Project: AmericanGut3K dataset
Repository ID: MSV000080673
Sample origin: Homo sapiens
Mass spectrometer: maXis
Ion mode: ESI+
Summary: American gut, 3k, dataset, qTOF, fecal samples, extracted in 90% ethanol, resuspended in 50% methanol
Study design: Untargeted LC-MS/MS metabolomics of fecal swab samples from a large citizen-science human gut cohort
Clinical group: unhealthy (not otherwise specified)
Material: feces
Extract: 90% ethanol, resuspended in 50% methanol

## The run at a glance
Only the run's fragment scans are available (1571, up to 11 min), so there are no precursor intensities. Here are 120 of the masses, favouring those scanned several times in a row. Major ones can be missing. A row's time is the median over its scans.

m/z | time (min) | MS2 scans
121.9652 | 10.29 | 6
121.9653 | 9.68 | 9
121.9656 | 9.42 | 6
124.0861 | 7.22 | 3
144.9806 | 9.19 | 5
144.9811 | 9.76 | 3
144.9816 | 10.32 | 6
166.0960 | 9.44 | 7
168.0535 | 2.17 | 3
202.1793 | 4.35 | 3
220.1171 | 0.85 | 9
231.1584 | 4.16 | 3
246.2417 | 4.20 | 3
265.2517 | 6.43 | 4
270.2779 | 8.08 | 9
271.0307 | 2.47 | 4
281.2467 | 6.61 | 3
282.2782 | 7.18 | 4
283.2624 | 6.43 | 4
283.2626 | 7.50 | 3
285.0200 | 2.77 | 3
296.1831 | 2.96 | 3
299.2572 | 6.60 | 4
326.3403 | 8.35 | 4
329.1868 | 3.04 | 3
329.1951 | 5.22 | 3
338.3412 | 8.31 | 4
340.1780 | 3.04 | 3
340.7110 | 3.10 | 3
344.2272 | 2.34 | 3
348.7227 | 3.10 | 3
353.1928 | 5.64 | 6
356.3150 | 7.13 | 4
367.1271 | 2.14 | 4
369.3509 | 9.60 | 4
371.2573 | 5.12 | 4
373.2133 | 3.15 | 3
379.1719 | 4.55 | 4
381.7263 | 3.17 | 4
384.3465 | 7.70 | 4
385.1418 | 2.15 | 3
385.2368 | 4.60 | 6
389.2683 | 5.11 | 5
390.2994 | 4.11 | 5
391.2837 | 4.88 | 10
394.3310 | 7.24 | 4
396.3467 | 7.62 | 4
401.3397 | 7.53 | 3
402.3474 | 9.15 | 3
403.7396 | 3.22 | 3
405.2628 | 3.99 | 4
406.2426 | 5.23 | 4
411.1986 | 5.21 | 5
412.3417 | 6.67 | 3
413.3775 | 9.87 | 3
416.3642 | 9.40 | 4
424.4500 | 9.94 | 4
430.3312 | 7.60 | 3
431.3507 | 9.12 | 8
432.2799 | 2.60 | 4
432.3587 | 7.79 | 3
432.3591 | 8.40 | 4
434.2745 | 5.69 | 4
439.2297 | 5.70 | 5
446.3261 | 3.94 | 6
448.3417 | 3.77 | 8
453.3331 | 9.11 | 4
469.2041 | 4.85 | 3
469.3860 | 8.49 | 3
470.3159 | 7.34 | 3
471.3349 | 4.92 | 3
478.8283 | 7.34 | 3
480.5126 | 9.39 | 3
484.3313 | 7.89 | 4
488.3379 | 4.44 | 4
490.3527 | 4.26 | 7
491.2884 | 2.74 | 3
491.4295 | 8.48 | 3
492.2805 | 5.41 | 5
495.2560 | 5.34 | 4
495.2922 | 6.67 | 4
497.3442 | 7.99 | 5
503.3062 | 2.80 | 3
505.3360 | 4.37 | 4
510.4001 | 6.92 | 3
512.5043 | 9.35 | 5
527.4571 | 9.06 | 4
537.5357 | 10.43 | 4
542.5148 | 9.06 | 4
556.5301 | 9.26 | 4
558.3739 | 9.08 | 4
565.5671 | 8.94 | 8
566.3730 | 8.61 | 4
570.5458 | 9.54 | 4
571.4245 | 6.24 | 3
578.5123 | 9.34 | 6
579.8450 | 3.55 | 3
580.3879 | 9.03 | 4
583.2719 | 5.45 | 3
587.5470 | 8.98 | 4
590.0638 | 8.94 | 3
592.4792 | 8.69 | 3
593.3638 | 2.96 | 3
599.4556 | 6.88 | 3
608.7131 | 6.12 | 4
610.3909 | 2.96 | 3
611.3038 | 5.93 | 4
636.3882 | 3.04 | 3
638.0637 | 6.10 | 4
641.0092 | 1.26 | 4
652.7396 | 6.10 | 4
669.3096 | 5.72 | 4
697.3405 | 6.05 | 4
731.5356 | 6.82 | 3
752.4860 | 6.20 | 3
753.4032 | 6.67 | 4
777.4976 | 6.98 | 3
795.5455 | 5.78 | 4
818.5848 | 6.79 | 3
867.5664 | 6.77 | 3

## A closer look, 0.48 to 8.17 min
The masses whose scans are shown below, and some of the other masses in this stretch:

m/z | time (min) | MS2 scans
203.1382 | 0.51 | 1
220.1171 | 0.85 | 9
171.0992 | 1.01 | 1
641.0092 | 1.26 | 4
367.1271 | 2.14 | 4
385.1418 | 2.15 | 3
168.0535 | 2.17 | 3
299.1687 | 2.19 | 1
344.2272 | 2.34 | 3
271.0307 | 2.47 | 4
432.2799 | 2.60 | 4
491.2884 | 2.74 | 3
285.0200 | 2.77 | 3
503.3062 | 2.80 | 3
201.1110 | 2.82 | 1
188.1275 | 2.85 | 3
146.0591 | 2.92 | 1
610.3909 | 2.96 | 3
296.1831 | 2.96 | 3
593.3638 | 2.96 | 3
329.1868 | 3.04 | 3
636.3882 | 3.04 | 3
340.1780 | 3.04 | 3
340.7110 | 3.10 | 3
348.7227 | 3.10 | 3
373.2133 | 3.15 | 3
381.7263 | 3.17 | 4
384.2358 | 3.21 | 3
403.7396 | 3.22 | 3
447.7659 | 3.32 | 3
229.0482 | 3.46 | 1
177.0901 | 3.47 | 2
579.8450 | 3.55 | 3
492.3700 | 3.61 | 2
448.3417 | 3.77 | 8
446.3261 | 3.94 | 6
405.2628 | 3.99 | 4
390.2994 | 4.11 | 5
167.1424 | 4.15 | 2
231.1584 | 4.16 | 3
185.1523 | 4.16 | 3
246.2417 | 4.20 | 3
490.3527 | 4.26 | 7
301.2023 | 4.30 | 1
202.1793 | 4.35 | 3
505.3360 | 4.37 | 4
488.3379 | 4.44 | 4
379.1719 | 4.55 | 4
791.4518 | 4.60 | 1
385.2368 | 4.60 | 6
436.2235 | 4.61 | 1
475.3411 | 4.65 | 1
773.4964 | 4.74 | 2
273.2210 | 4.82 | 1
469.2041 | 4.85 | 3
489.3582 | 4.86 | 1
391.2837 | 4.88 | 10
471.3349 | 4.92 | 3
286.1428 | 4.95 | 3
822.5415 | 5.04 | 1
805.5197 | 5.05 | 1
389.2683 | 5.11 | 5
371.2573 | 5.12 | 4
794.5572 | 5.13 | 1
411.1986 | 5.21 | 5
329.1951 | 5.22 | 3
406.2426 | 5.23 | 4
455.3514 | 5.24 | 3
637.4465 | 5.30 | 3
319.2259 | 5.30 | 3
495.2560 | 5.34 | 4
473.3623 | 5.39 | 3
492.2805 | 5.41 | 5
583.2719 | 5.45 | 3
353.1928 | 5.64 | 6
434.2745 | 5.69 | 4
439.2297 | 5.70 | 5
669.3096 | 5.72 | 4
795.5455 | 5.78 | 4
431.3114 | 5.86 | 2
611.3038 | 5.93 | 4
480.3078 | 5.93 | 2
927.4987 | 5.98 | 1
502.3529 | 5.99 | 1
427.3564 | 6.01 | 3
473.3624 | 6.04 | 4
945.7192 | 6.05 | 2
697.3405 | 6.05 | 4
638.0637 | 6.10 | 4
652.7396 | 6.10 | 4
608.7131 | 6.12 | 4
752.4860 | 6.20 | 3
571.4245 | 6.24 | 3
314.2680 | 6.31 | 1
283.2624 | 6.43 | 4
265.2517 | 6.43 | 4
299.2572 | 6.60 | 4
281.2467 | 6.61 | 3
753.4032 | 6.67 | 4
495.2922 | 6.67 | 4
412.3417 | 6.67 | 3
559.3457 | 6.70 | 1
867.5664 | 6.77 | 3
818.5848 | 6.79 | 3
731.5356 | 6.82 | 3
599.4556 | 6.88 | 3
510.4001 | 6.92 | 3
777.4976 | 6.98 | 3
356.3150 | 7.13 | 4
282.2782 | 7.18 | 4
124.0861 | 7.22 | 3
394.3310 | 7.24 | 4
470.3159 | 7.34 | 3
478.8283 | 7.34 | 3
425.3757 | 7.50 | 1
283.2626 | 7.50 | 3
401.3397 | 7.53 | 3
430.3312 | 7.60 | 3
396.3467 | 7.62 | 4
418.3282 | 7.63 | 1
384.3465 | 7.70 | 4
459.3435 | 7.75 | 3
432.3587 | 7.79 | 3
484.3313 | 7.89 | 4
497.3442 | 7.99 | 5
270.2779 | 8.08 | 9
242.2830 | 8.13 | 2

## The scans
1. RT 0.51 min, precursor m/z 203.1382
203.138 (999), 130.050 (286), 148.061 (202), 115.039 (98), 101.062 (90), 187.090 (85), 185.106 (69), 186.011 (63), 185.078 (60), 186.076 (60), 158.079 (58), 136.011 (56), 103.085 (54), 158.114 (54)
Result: C9H19N2O3+; most likely C9H18N2O3 as [M+H]+. No structure assigned.

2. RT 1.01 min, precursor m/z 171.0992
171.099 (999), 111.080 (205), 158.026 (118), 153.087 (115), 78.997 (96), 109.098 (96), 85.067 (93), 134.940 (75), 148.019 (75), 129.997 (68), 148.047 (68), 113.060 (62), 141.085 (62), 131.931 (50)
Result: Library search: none. No formula scored well. Losses from the precursor: H2O to 153.087. Fragments with one fitting formula: 113.060 C6H9O2+.

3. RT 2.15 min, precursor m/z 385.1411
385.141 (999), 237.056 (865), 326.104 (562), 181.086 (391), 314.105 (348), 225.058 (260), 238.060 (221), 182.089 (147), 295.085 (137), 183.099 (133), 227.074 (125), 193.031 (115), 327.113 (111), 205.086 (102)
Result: Ion formula probably C17H25N2O6S+. Estimated probability 0.72.
Peak assignments: m/z 385.141 C17H25N2O6S+ precursor; m/z 327.113 C15H21NO5S+•; m/z 326.104 C15H20NO5S+ loss of C2H5NO; m/z 314.105 C14H20NO5S+ loss of C3H5NO; m/z 295.085 C14H17NO4S+•; m/z 237.056 C12H13O3S+; m/z 227.074 C14H13NS+•; m/z 225.058 C11H13O3S+; m/z 205.086 C12H13O3+; m/z 193.031 C10H9O2S+; m/z 183.099 C10H15O3+; m/z 181.086 C10H13O3+

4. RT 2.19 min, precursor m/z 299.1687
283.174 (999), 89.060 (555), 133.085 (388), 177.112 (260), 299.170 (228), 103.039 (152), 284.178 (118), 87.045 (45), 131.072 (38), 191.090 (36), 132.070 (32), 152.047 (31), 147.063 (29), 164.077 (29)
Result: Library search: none. Candidate ion formulas, none certain: C12H27O8+, score 0.53. If right, neutral C12H26O8, [M+H]+. Assuming C12H27O8+: peaks explained: 177.112 C8H17O4+, 133.085 C6H13O3+, 103.039 C4H7O3+, 89.060 C4H9O2+, 87.045 C4H7O2+.

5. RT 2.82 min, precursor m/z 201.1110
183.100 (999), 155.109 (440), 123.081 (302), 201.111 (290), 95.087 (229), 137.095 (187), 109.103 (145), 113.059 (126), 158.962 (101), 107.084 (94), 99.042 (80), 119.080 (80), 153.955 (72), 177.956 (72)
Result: Ion formula probably C10H17O4+. This spectrum alone may not be enough to confirm it. Estimated probability 0.84.
Peak assignments: m/z 201.111 C10H17O4+ precursor; m/z 183.100 C10H15O3+ loss of H2O; m/z 137.095 C9H13O+ loss of CH2O2 + H2O; m/z 123.081 C8H11O+ loss of C2H6O3; m/z 113.059 C6H9O2+ loss of C4H8O2

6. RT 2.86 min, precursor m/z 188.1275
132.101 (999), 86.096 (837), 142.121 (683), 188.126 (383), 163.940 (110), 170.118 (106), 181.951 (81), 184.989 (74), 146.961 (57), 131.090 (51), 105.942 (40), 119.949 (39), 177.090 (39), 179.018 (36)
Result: C9H18NO3+; most likely C9H17NO3 as [M+H]+. No structure assigned. Estimated probability 0.89. Likely class: Carboxylic acids and derivatives. A better scan would help confirm this.
Peak assignments: m/z 188.126 C9H18NO3+ precursor; m/z 170.118 C9H16NO2+ loss of H2O; m/z 142.121 C8H16NO+ loss of CH2O2; m/z 132.101 C6H14NO2+ loss of C3H4O; m/z 86.096 C5H12N+

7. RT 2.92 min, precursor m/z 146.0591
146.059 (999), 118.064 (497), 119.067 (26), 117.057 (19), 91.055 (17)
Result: Ion formula C9H8NO+; adduct and structure open. Estimated probability 1.00.
Peak assignments: m/z 146.059 C9H8NO+ precursor; m/z 118.064 C8H8N+ loss of CO

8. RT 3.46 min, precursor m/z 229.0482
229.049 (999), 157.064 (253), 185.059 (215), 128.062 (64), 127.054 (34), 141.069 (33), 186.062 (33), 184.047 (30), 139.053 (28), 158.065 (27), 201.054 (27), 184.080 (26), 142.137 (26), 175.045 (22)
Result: Ion formula C13H9O4+; adduct and structure open. Estimated probability 0.97.
Peak assignments: m/z 229.049 C13H9O4+ precursor; m/z 201.054 C12H9O3+ loss of CO; m/z 185.059 C12H9O2+ loss of CO2; m/z 157.064 C11H9O+ loss of C2O3; m/z 141.069 C11H9+ loss of C2O4; m/z 139.053 C11H7+ loss of C2H2O4; m/z 128.062 C10H8+•; m/z 127.054 C10H7+
Ranked candidates for C13H8O4 [M+H]+: Urolithin, O=c1oc2cc(O)ccc2c2ccc(O)cc12 26%; 4-methylpyrano[2,3-f]chromene-2,10-dione, Cc1cc(=O)oc2c1ccc1occc(=O)c12 10%; 10-methylpyrano[2,3-f]chromene-4,8-dione, Cc1cc(=O)oc2ccc3c(=O)ccoc3c12 7%; something else 57%

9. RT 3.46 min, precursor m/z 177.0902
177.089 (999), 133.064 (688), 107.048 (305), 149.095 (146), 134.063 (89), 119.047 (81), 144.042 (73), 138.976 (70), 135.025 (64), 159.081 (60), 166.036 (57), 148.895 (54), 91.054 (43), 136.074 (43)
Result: C11H13O2+; most likely C11H12O2 as [M+H]+. No structure assigned. A better scan would help confirm this. Estimated probability 0.78.
Peak assignments: m/z 177.089 C11H13O2+ precursor; m/z 149.095 C10H13O+ loss of CO; m/z 133.064 C9H9O+ loss of C2H4O; m/z 107.048 C7H7O+ loss of C4H6O; m/z 91.054 C7H7+ loss of C4H6O2

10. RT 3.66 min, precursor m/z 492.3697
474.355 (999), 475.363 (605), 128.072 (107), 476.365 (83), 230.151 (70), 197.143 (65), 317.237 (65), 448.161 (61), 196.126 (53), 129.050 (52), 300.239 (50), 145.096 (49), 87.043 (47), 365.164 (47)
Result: C29H50NO5+; most likely C29H49NO5 as [M+H]+. No structure assigned. A better scan would help confirm this. Estimated probability 0.72.
Peak assignments: m/z 475.363 C29H49NO4+•; m/z 474.355 C29H48NO4+ loss of H2O; m/z 87.043 C4H7O2+

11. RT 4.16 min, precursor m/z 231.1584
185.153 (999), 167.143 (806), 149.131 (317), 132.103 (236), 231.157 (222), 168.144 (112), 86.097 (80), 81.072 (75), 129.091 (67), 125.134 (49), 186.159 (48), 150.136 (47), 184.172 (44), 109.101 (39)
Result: C12H23O4+; most likely C12H22O4 as [M+H]+. No structure assigned. Estimated probability 0.96.
Peak assignments: m/z 231.157 C12H23O4+ precursor; m/z 185.153 C11H21O2+ loss of CH2O2; m/z 167.143 C11H19O+ loss of CH2O2 + H2O; m/z 149.131 C11H17+; m/z 129.091 C7H13O2+

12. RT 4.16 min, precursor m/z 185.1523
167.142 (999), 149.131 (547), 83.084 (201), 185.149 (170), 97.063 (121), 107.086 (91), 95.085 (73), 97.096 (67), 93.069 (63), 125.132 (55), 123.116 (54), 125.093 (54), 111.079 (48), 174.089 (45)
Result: Ion formula C11H21O2+; adduct and structure open. Estimated probability 1.00. Likely class: Lactones.
Peak assignments: m/z 167.142 C11H19O+ loss of H2O; m/z 149.131 C11H17+ loss of 2 H2O; m/z 125.132 C9H17+ loss of C2H4O2; m/z 123.116 C9H15+ loss of C2H6O2; m/z 111.079 C7H11O+ loss of C4H10O; m/z 107.086 C8H11+; m/z 97.063 C6H9O+ loss of C5H12O; m/z 95.085 C7H11+ loss of C4H10O2; m/z 93.069 C7H9+; m/z 83.084 C6H11+

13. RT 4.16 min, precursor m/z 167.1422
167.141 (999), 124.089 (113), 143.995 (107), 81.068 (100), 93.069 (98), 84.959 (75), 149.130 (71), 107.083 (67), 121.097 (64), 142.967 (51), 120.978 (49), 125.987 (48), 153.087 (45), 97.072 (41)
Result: C11H19O+; most likely C11H18O as [M+H]+. No structure assigned.

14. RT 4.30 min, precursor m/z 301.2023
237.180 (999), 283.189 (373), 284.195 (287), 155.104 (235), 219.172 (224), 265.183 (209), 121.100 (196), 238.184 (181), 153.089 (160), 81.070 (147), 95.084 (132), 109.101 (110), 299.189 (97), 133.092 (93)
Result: Ion formula probably C16H29O5+. A better scan would help confirm this.

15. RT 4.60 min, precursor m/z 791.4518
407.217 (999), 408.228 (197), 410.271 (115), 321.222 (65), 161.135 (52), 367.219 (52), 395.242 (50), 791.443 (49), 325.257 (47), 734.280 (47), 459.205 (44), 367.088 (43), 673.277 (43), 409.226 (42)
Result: Ion formula probably C48H64NaO8+. A better scan would help confirm this. Estimated probability 0.83.
Peak assignments: m/z 791.443 C48H64NaO8+ precursor; m/z 408.228 C26H32O4+•; m/z 395.242 C22H35O6+

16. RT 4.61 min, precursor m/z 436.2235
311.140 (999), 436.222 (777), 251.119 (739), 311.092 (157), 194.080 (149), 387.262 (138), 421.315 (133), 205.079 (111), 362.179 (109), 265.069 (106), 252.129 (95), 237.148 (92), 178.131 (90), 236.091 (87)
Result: Ion formula probably C25H30N3O4+. A better scan would help confirm this.

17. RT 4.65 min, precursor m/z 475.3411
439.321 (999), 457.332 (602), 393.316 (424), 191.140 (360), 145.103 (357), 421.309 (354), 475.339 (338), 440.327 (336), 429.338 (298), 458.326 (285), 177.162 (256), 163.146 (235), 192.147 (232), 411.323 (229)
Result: Ion formula C29H47O5+; adduct and structure open.

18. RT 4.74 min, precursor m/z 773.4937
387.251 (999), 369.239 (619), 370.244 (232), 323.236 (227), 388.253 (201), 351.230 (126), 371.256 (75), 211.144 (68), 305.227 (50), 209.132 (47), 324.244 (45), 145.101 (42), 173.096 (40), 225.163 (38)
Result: Ion formula C48H69O8+; adduct and structure open. Estimated probability 0.93. Likely class: Steroids and steroid derivatives.
Peak assignments: m/z 387.251 C24H35O4+; m/z 371.256 C24H35O3+; m/z 369.239 C24H33O3+; m/z 351.230 C24H31O2+; m/z 323.236 C23H31O+; m/z 209.132 C16H17+; m/z 173.096 C12H13O+; m/z 145.101 C11H13+

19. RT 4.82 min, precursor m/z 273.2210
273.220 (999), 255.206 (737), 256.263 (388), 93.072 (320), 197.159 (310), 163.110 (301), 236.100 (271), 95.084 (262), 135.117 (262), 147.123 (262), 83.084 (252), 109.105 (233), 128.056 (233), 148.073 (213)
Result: Ion formula probably C19H29O+. Much of the strong signal is not assigned to this ion.

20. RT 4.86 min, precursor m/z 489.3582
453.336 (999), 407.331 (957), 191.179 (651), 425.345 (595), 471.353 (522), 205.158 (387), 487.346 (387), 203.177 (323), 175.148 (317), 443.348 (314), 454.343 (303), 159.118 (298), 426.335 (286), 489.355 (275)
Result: Ion formula C30H49O5+; adduct and structure open.

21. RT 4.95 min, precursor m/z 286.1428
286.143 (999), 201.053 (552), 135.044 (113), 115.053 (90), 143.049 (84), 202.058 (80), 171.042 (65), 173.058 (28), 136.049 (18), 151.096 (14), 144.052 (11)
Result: Neutral formula C17H19NO3 ([M+H]+); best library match Piperine, SMILES O=C(C=CC=Cc1ccc2c(c1)OCO2)N1CCCCC1. Belongs to Alkaloids and derivatives.
Peak assignments: m/z 286.143 C17H20NO3+ precursor; m/z 201.053 C12H9O3+ from *C(=O)C=CC=Cc1ccc2c(c1)OCO2; m/z 173.058 C11H9O2+ from *C=CC=Cc1ccc2c(c1)OCO2; m/z 171.042 C11H7O2+; m/z 143.049 C10H7O+; m/z 135.044 C8H7O2+; m/z 115.053 C9H7+

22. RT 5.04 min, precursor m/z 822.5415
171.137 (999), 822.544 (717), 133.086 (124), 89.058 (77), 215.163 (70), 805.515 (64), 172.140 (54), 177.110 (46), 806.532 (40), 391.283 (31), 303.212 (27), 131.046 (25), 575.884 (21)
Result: [M+NH4]+ of C38H76O17, probably CCCCCCCC(=O)OCCOCCOCCOCCOCCOCCOCCOCCOCCOCCOCCOCCOCCOCCOCCO. Estimated probability 0.71. Likely class: Fatty Acyls.
Peak assignments: m/z 822.544 C38H80NO17+ precursor; m/z 805.515 C38H77O17+ loss of NH3; m/z 215.163 C12H23O3+ from *CCOCCOC(=O)CCCCCCC; m/z 177.110 C8H17O4+ from *CCOCCOCCOCCO; m/z 171.137 C10H19O2+ from *CCOC(=O)CCCCCCC; m/z 133.086 C6H13O3+ from *CCOCCOCCO; m/z 89.058 C4H9O2+ from *CCOCCO
Ranked candidates for C38H76O17 [M+NH4]+: CCCCCCCC(=O)OCCOCCOCCOCCOCCOCCOCCOCCOCCOCCOCCOCCOCCOCCOCCO 71%; CCCCC(CC)C(=O)OCCOCCOCCOCCOCCOCCOCCOCCOCCOCCOCCOCCOCCOCCOCCO 4%; something else 25%

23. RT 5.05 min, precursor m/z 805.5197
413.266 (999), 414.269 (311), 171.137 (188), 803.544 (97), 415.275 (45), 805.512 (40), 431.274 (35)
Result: Elutes with scan 22, and together they fit one molecule, C38H76O17, as [M+NH4]+ there and [M+H]+ here. That would make the ion C38H77O17+.
Peak assignments: m/z 805.512 C38H77O17+ precursor; m/z 413.266 C26H37O4+; m/z 171.137 C10H19O2+
Ranked candidates for C38H76O17 [M+H]+: CCCCCCCC(=O)OCCOCCOCCOCCOCCOCCOCCOCCOCCOCCOCCOCCOCCOCCOCCO 30%; CCCCC(CC)C(=O)OCCOCCOCCOCCOCCOCCOCCOCCOCCOCCOCCOCCOCCOCCOCCO 8%; something else 62%

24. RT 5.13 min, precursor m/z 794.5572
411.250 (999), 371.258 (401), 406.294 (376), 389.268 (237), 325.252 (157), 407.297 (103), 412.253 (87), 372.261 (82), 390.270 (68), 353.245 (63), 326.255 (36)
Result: Ion formula C48H76NO8+; adduct and structure open. Another ion of the same compound would help confirm this. Estimated probability 0.91.
Peak assignments: m/z 411.250 C26H35O4+; m/z 406.294 C24H40NO4+; m/z 389.268 C24H37O4+; m/z 371.258 C24H35O3+; m/z 353.245 C24H33O2+; m/z 325.252 C23H33O+

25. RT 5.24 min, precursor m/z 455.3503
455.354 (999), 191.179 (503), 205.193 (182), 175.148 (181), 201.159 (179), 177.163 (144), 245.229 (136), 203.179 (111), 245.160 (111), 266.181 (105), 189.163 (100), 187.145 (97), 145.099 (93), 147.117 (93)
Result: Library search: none. No formula scored well. Fragments with one fitting formula: 147.117 C11H15+.

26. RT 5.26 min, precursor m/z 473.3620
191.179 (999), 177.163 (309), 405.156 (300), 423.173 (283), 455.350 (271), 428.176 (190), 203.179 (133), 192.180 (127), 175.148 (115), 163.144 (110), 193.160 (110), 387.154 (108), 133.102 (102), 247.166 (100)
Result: Ion formula C30H49O4+; adduct and structure open. Estimated probability 0.98.
Peak assignments: m/z 455.350 C30H47O3+ loss of H2O; m/z 203.179 C15H23+; m/z 191.179 C14H23+; m/z 177.163 C13H21+; m/z 175.148 C13H19+
Ranked candidates for C30H48O4 [M+H]+: CC1(C(=O)O)CCC2(C)CCC3(C)C(=CC(O)C4C5(C)CCC(O)C(C)(C)C5CCC43C)C2C1 15%; mesembryanthemoidigenic acid, CC1(CO)CCC2(C(=O)O)CCC3(C)C(=CCC4C5(C)CCC(O)C(C)(C)C5CCC43C)C2C1 5%; something else 80%

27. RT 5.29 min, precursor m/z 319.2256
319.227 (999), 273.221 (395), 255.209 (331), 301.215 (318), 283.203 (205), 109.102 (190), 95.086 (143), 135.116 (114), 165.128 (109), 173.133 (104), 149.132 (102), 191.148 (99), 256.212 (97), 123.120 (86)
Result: Ion formula C20H31O3+; adduct and structure open. Estimated probability 1.00.
Peak assignments: m/z 319.227 C20H31O3+ precursor; m/z 301.215 C20H29O2+ loss of H2O; m/z 283.203 C20H27O+ loss of 2 H2O; m/z 273.221 C19H29O+ loss of CH2O2; m/z 255.209 C19H27+ loss of CH2O2 + H2O; m/z 149.132 C11H17+; m/z 135.116 C10H15+; m/z 95.086 C7H11+
Ranked candidates for C20H30O3 [M+H]+: Steviol, C=C1CC23CCC4C(C)(C(=O)O)CCCC4(C)C2CCC1(O)C3 26%; something else 74%

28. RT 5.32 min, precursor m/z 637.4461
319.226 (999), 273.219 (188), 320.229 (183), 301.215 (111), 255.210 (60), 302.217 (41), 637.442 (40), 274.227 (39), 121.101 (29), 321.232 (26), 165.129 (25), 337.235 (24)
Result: Ion formula C40H61O6+; adduct and structure open. Estimated probability 1.00.
Peak assignments: m/z 637.442 C40H61O6+ precursor; m/z 319.226 C20H31O3+; m/z 301.215 C20H29O2+; m/z 273.219 C19H29O+; m/z 255.210 C19H27+

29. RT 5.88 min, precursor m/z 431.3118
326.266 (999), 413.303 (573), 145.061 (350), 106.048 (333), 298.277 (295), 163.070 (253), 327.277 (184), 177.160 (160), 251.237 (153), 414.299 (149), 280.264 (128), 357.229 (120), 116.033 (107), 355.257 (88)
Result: C22H43N2O6+; most likely C22H42N2O6 as [M+H]+. No structure assigned. Estimated probability 0.95. Likely class: Carboxylic acids and derivatives.
Peak assignments: m/z 355.257 C19H35N2O4+ loss of C3H8O2; m/z 326.266 C19H36NO3+; m/z 280.264 C18H34NO+; m/z 251.237 C17H31O+; m/z 177.160 C8H21N2O2+; m/z 163.070 C5H11N2O4+; m/z 145.061 C5H9N2O3+; m/z 116.033 C4H6NO3+
Ranked candidates for C22H42N2O6 [M+H]+: N-3-hydroxy-13-methyl-hexadecanoyl glycyl-serine, CC(C)CCCCCCCCCCCC(O)CC(=O)NCC(=O)NC(CO)C(=O)O 46%; CCCCCCCCCCCCCCC(O)CC(=O)NCC(=O)NC(CO)C(=O)O (in silico) 4%; something else 50%

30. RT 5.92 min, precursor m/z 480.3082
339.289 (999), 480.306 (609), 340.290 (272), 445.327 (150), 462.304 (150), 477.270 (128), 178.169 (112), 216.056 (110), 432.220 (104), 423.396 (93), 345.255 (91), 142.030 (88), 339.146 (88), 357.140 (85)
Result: [M+H]+ of LPE 18:1, C23H46NO7P (rule-based lipid annotation).
Peak assignments: m/z 480.306 C23H47NO7P+ precursor; m/z 345.255 C19H38O3P+; m/z 339.289 C21H39O3+

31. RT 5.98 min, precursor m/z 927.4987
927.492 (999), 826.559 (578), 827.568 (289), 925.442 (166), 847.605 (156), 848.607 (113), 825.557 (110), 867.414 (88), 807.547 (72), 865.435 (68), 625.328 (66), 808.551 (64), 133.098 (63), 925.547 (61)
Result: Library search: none. No formula scored well.

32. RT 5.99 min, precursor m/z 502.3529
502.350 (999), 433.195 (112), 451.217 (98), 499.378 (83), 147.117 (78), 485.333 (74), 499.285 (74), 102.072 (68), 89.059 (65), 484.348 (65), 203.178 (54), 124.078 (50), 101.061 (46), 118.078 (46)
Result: Ion formula probably C30H48NO5+. A better scan would help confirm this.

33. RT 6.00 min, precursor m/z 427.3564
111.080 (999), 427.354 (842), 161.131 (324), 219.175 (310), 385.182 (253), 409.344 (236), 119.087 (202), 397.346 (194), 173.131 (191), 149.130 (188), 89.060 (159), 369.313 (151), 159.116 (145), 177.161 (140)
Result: Ion formula C29H47O2+; adduct and structure open. Estimated probability 0.98.
Peak assignments: m/z 427.354 C29H47O2+ precursor; m/z 409.344 C29H45O+ loss of H2O; m/z 397.346 C28H45O+ loss of CH2O; m/z 369.313 C26H41O+ loss of C3H6O; m/z 219.175 C15H23O+; m/z 173.131 C13H17+; m/z 161.131 C12H17+; m/z 159.116 C12H15+; m/z 111.080 C7H11O+
Ranked candidates for C29H46O2 [M+H]+: (3beta,23E)-3-Hydroxy-27-norcycloart-23-en-25-one, CC(=O)C=CCC(C)C1CCC2(C)C3CCC4C(C)(C)C(O)CCC45CC35CCC12C 5%; C=C(C)C1CCC2(C)C1CCC1(C)C2CCC2C3(C)CCC(O)C(=C)C3C(O)CC21C 4%; CC(=O)OC1CCC23CC24CCC2(C)C(C(C)CC=C(C)C)CCC2(C)C4CCC3C1 4%; something else 87%

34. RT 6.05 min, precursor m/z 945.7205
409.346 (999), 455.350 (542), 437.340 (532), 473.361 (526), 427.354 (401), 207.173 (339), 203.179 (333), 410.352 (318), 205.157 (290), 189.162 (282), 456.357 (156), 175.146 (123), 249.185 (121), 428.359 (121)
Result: Ion formula C60H97O8+; adduct and structure open. Estimated probability 0.97. Likely class: Prenol lipids.
Peak assignments: m/z 473.361 C30H49O4+; m/z 456.357 C30H48O3+•; m/z 455.350 C30H47O3+; m/z 437.340 C30H45O2+; m/z 427.354 C29H47O2+; m/z 409.346 C29H45O+; m/z 249.185 C16H25O2+; m/z 207.173 C14H23O+; m/z 205.157 C14H21O+; m/z 203.179 C15H23+; m/z 189.162 C14H21+

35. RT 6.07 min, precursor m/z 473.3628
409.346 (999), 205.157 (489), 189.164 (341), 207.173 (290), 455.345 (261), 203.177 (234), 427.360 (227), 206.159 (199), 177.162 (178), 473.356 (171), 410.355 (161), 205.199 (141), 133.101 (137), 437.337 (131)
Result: Tentatively Maslinic acid, CC1(C)CCC2(C(=O)O)CCC3(C)C(=CCC4C5(C)CC(O)C(O)C(C)(C)C5CCC43C)C2C1 (C30H48O4, [M+H]+). Estimated probability 0.58. Likely class: Prenol lipids.
Peak assignments: m/z 473.356 C30H49O4+ precursor; m/z 437.337 C30H45O2+ loss of 2 H2O; m/z 410.355 C29H46O+•; m/z 409.346 C29H45O+ loss of CH2O2 + H2O; m/z 207.173 C14H23O+; m/z 205.157 C14H21O+; m/z 203.177 C15H23+; m/z 189.164 C14H21+; m/z 177.162 C13H21+; m/z 133.101 C10H13+
Ranked candidates for C30H48O4 [M+H]+: Maslinic acid, CC1(C)CCC2(C(=O)O)CCC3(C)C(=CCC4C5(C)CC(O)C(O)C(C)(C)C5CCC43C)C2C1 58%; Corosolic acid, CC1CCC2(C(=O)O)CCC3(C)C(=CCC4C5(C)CC(O)C(O)C(C)(C)C5CCC43C)C2C1C 18%; Hederagenin, CC1(C)CCC2(C(=O)O)CCC3(C)C(=CCC4C5(C)CCC(O)C(C)(CO)C5CCC43C)C2C1 7%; something else 17%

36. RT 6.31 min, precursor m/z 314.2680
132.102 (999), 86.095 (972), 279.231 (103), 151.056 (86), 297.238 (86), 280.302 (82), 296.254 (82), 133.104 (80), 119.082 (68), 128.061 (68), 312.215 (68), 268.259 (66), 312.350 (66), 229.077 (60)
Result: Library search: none. Candidate ion formulas, none certain: C18H36NO3+, score 0.94. If right, neutral C18H35NO3, [M+H]+. Assuming C18H36NO3+: assigned product ions: 279.231 C18H31O2+, 132.102 C6H14NO2+, 86.095 C5H12N+. Losses from the precursor: H2O + NH3 to 279.231.

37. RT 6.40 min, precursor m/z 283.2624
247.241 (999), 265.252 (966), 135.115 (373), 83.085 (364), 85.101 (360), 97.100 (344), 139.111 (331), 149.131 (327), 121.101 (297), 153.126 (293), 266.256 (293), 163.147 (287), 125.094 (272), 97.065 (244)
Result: Ion formula C18H35O2+; adduct and structure open. Estimated probability 1.00.
Peak assignments: m/z 265.252 C18H33O+ loss of H2O; m/z 247.241 C18H31+ loss of 2 H2O; m/z 153.126 C10H17O+; m/z 149.131 C11H17+; m/z 139.111 C9H15O+; m/z 135.115 C10H15+; m/z 125.094 C8H13O+; m/z 121.101 C9H13+; m/z 97.100 C7H13+; m/z 97.065 C6H9O+; m/z 85.101 C6H13+; m/z 83.085 C6H11+

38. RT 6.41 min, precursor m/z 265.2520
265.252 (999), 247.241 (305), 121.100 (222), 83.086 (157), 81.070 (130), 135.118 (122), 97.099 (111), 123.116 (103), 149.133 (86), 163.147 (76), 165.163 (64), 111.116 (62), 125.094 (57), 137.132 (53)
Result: Ion formula C18H33O+; adduct and structure open. Estimated probability 1.00.
Peak assignments: m/z 265.252 C18H33O+ precursor; m/z 247.241 C18H31+ loss of H2O; m/z 165.163 C12H21+; m/z 163.147 C12H19+; m/z 137.132 C10H17+; m/z 123.116 C9H15+; m/z 121.100 C9H13+; m/z 111.116 C8H15+; m/z 83.086 C6H11+; m/z 81.070 C6H9+

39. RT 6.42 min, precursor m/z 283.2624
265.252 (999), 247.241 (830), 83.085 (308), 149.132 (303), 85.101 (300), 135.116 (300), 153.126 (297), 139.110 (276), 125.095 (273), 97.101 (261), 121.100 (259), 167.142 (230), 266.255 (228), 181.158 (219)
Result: Ion formula C18H35O2+; adduct and structure open. Estimated probability 1.00.
Peak assignments: m/z 265.252 C18H33O+ loss of H2O; m/z 247.241 C18H31+ loss of 2 H2O; m/z 181.158 C12H21O+; m/z 167.142 C11H19O+; m/z 153.126 C10H17O+; m/z 149.132 C11H17+; m/z 139.110 C9H15O+; m/z 135.116 C10H15+; m/z 125.095 C8H13O+; m/z 121.100 C9H13+; m/z 97.101 C7H13+; m/z 85.101 C6H13+; m/z 83.085 C6H11+

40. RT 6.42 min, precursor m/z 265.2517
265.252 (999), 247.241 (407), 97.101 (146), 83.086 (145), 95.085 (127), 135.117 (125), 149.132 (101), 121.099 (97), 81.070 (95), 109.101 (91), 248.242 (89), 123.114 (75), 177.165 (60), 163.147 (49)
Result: Ion formula C18H33O+; adduct and structure open. Estimated probability 1.00. Likely class: Fatty Acyls.
Peak assignments: m/z 265.252 C18H33O+ precursor; m/z 247.241 C18H31+ loss of H2O; m/z 163.147 C12H19+; m/z 149.132 C11H17+; m/z 135.117 C10H15+; m/z 109.101 C8H13+; m/z 97.101 C7H13+; m/z 95.085 C7H11+; m/z 83.086 C6H11+; m/z 81.070 C6H9+

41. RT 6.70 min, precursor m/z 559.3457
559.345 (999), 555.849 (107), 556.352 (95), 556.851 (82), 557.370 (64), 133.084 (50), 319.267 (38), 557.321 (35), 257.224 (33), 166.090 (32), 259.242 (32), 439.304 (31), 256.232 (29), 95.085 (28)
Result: Ion formula probably C27H52NaO10+. Another ion of the same compound would help confirm this.

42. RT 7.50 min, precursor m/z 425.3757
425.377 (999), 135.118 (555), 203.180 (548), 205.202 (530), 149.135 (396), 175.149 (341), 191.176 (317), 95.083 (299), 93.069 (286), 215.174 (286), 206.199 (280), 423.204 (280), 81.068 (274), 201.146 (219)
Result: Ion formula C30H49O+; adduct and structure open.

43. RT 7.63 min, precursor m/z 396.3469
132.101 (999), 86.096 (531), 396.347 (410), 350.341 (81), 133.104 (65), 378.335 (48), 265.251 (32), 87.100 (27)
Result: C24H45NO3, seen as [M+H]+: FA 18:1 amide of leucine. (N-acyl amide).
Peak assignments: m/z 396.347 C24H46NO3+ precursor; m/z 350.341 C23H44NO+ loss of CH2O2; m/z 265.251 C18H33O+; m/z 132.101 C6H14NO2+; m/z 86.096 C5H12N+

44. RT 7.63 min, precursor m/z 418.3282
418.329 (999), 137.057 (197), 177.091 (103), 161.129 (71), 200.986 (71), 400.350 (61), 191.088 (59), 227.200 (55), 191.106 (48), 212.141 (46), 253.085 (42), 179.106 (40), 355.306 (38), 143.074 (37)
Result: Appears at about the same time as scan 43, and the two masses fit one molecule, C24H45NO3, as [M+H]+ there and [M+Na]+ here. Without that clue: Ion formula probably C26H44NO3+. A better scan would help confirm this.

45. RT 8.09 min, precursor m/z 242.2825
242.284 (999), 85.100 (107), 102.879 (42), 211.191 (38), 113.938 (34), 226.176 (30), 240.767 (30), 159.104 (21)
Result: Ion formula probably C16H36N+.

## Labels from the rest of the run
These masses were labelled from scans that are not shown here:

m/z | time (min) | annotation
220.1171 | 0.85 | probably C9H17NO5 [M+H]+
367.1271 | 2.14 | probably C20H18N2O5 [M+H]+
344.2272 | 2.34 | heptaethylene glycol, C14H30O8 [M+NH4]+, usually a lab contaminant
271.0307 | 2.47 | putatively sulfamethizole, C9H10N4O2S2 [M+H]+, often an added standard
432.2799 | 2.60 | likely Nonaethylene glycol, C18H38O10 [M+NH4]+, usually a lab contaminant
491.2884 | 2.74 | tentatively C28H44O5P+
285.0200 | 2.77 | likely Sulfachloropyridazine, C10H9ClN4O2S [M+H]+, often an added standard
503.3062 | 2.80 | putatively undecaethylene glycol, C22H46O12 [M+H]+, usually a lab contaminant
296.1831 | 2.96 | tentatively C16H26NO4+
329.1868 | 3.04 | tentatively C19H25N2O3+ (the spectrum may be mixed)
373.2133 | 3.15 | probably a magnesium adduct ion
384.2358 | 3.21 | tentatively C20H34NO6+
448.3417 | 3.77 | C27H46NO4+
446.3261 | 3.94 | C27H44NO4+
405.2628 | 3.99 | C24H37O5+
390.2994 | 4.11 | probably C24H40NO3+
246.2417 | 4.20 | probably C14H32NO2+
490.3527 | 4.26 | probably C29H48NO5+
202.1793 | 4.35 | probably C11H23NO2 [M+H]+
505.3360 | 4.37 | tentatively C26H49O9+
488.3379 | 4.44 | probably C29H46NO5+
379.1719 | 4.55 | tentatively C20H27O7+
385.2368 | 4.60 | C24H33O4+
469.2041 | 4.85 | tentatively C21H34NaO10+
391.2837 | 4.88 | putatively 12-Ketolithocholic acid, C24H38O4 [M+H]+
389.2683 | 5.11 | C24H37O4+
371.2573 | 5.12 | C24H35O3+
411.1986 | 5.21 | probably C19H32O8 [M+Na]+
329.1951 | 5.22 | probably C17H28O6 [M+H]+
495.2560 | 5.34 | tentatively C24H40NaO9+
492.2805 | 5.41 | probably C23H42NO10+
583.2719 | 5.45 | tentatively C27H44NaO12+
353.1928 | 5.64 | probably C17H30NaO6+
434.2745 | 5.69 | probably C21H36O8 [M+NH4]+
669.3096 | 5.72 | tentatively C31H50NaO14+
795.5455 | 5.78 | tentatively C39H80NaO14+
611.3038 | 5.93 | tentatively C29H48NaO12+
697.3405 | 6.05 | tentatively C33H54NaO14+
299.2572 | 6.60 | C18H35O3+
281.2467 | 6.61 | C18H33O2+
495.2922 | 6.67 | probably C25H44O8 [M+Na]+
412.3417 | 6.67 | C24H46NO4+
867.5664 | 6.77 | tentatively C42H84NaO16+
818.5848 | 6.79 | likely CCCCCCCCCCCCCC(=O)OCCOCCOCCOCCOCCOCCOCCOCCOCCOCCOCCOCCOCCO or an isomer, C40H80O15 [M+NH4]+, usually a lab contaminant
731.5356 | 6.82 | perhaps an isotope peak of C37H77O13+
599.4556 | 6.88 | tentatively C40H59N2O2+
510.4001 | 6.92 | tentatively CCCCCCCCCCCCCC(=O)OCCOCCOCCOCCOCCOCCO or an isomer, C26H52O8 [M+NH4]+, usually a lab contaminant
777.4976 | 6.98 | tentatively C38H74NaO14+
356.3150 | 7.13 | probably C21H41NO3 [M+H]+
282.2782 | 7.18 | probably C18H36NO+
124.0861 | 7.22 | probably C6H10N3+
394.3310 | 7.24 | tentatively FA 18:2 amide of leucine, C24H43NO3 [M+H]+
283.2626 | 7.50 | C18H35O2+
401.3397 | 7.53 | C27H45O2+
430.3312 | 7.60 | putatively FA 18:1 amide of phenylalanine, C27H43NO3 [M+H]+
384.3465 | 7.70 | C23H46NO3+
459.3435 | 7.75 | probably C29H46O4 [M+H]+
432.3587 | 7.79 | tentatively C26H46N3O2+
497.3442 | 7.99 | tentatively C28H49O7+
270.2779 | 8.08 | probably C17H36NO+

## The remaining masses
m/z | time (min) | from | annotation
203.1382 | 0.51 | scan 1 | probably C9H18N2O3 [M+H]+
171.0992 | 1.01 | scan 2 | not assigned
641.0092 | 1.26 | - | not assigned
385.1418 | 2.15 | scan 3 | tentatively C17H25N2O6S+
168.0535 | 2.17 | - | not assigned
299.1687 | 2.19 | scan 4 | not assigned
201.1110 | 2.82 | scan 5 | tentatively C10H17O4+
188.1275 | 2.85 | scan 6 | probably C9H17NO3 [M+H]+
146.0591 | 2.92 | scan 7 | C9H8NO+
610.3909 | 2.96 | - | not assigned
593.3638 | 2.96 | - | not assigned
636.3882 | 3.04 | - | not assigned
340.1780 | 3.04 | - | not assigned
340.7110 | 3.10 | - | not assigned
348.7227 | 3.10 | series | likely an ethoxylated polymer, in a series 44.026 Da apart in neutral mass
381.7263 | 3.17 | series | likely an ethoxylated polymer, in a series 44.026 Da apart in neutral mass
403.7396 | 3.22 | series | likely an ethoxylated polymer, in a series 44.026 Da apart in neutral mass
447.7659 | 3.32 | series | likely an ethoxylated polymer, in a series 44.026 Da apart in neutral mass
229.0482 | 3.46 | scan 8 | C13H9O4+
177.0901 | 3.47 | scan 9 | probably C11H12O2 [M+H]+
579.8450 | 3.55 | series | likely an ethoxylated polymer, in a series 44.026 Da apart in neutral mass
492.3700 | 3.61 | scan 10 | probably C29H49NO5 [M+H]+
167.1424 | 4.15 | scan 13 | probably C11H18O [M+H]+
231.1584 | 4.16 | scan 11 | probably C12H22O4 [M+H]+
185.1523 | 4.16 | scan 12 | C11H21O2+
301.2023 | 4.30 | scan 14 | tentatively C16H29O5+
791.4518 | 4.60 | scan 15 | tentatively C48H64NaO8+
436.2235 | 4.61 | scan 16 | tentatively C25H30N3O4+
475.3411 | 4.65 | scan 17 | probably C29H47O5+
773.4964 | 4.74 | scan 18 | C48H69O8+
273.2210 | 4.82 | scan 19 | tentatively C19H29O+ (the spectrum may be mixed)
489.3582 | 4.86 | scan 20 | probably C30H49O5+
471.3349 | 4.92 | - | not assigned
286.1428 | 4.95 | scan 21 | putatively Piperine, C17H19NO3 [M+H]+
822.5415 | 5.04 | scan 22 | likely CCCCCCCC(=O)OCCOCCOCCOCCOCCOCCOCCOCCOCCOCCOCCOCCOCCOCCOCCO, C38H76O17 [M+NH4]+, usually a lab contaminant
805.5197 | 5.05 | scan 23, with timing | probably [M+H]+ of the molecule that gives 822.5415 (C38H76O17), usually a lab contaminant
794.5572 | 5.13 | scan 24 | probably C48H76NO8+
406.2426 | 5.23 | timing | probably [M+NH4]+ of the molecule that gives 411.1986 (C19H32O8)
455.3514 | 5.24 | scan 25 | not assigned
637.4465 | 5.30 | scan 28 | C40H61O6+
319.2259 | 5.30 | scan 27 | C20H31O3+
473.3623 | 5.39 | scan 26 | C30H49O4+
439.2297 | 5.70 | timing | probably [M+Na]+ of the molecule that gives 434.2745 (C21H36O8)
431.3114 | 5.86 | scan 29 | probably C22H42N2O6 [M+H]+
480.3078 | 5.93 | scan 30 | LPE 18:1, C23H46NO7P [M+H]+
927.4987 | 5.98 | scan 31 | not assigned
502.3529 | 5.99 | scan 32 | tentatively C30H48NO5+
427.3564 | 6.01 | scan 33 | C29H47O2+
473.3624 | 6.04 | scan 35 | tentatively Maslinic acid, C30H48O4 [M+H]+
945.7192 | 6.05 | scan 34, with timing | probably [2M+H]+ of the molecule that gives 473.3624 (tentatively Maslinic acid)
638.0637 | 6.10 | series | likely an ethoxylated polymer, in a series 44.026 Da apart in neutral mass
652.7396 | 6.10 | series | likely an ethoxylated polymer, in a series 44.026 Da apart in neutral mass
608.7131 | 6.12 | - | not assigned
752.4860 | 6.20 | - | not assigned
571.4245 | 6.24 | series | likely an ethoxylated polymer, in a series 44.026 Da apart in neutral mass
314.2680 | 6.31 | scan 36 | not assigned
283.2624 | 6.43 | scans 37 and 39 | C18H35O2+
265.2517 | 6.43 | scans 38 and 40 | C18H33O+
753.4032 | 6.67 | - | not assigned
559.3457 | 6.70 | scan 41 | tentatively C27H52NaO10+
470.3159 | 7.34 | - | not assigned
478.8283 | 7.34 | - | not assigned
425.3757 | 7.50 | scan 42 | probably C30H49O+
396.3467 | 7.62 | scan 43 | putatively FA 18:1 amide of leucine, C24H45NO3 [M+H]+
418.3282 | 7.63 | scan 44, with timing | tentatively C26H44NO3+, though it may just be [M+Na]+ of the molecule that gives 396.3467 (putatively FA 18:1 amide of leucine)
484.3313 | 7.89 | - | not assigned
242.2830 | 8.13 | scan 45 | tentatively C16H36N+

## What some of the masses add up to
- At 5.04 min, 2 masses probably come from one molecule, likely CCCCCCCC(=O)OCCOCCOCCOCCOCCOCCOCCOCCOCCOCCOCCOCCOCCOCCOCCO (C38H76O17), usually a lab contaminant: 822.5415 [M+NH4]+ and 805.5197 [M+H]+.
- At 5.21 min, 2 masses probably come from one molecule, C19H32O8: 411.1986 [M+Na]+ and 406.2426 [M+NH4]+.
- At 5.69 min, 2 masses probably come from one molecule, C21H36O8: 434.2745 [M+NH4]+ and 439.2297 [M+Na]+.
- At 6.04 min, 2 masses probably come from one molecule, tentatively Maslinic acid (C30H48O4): 473.3624 [M+H]+ and 945.7192 [2M+H]+.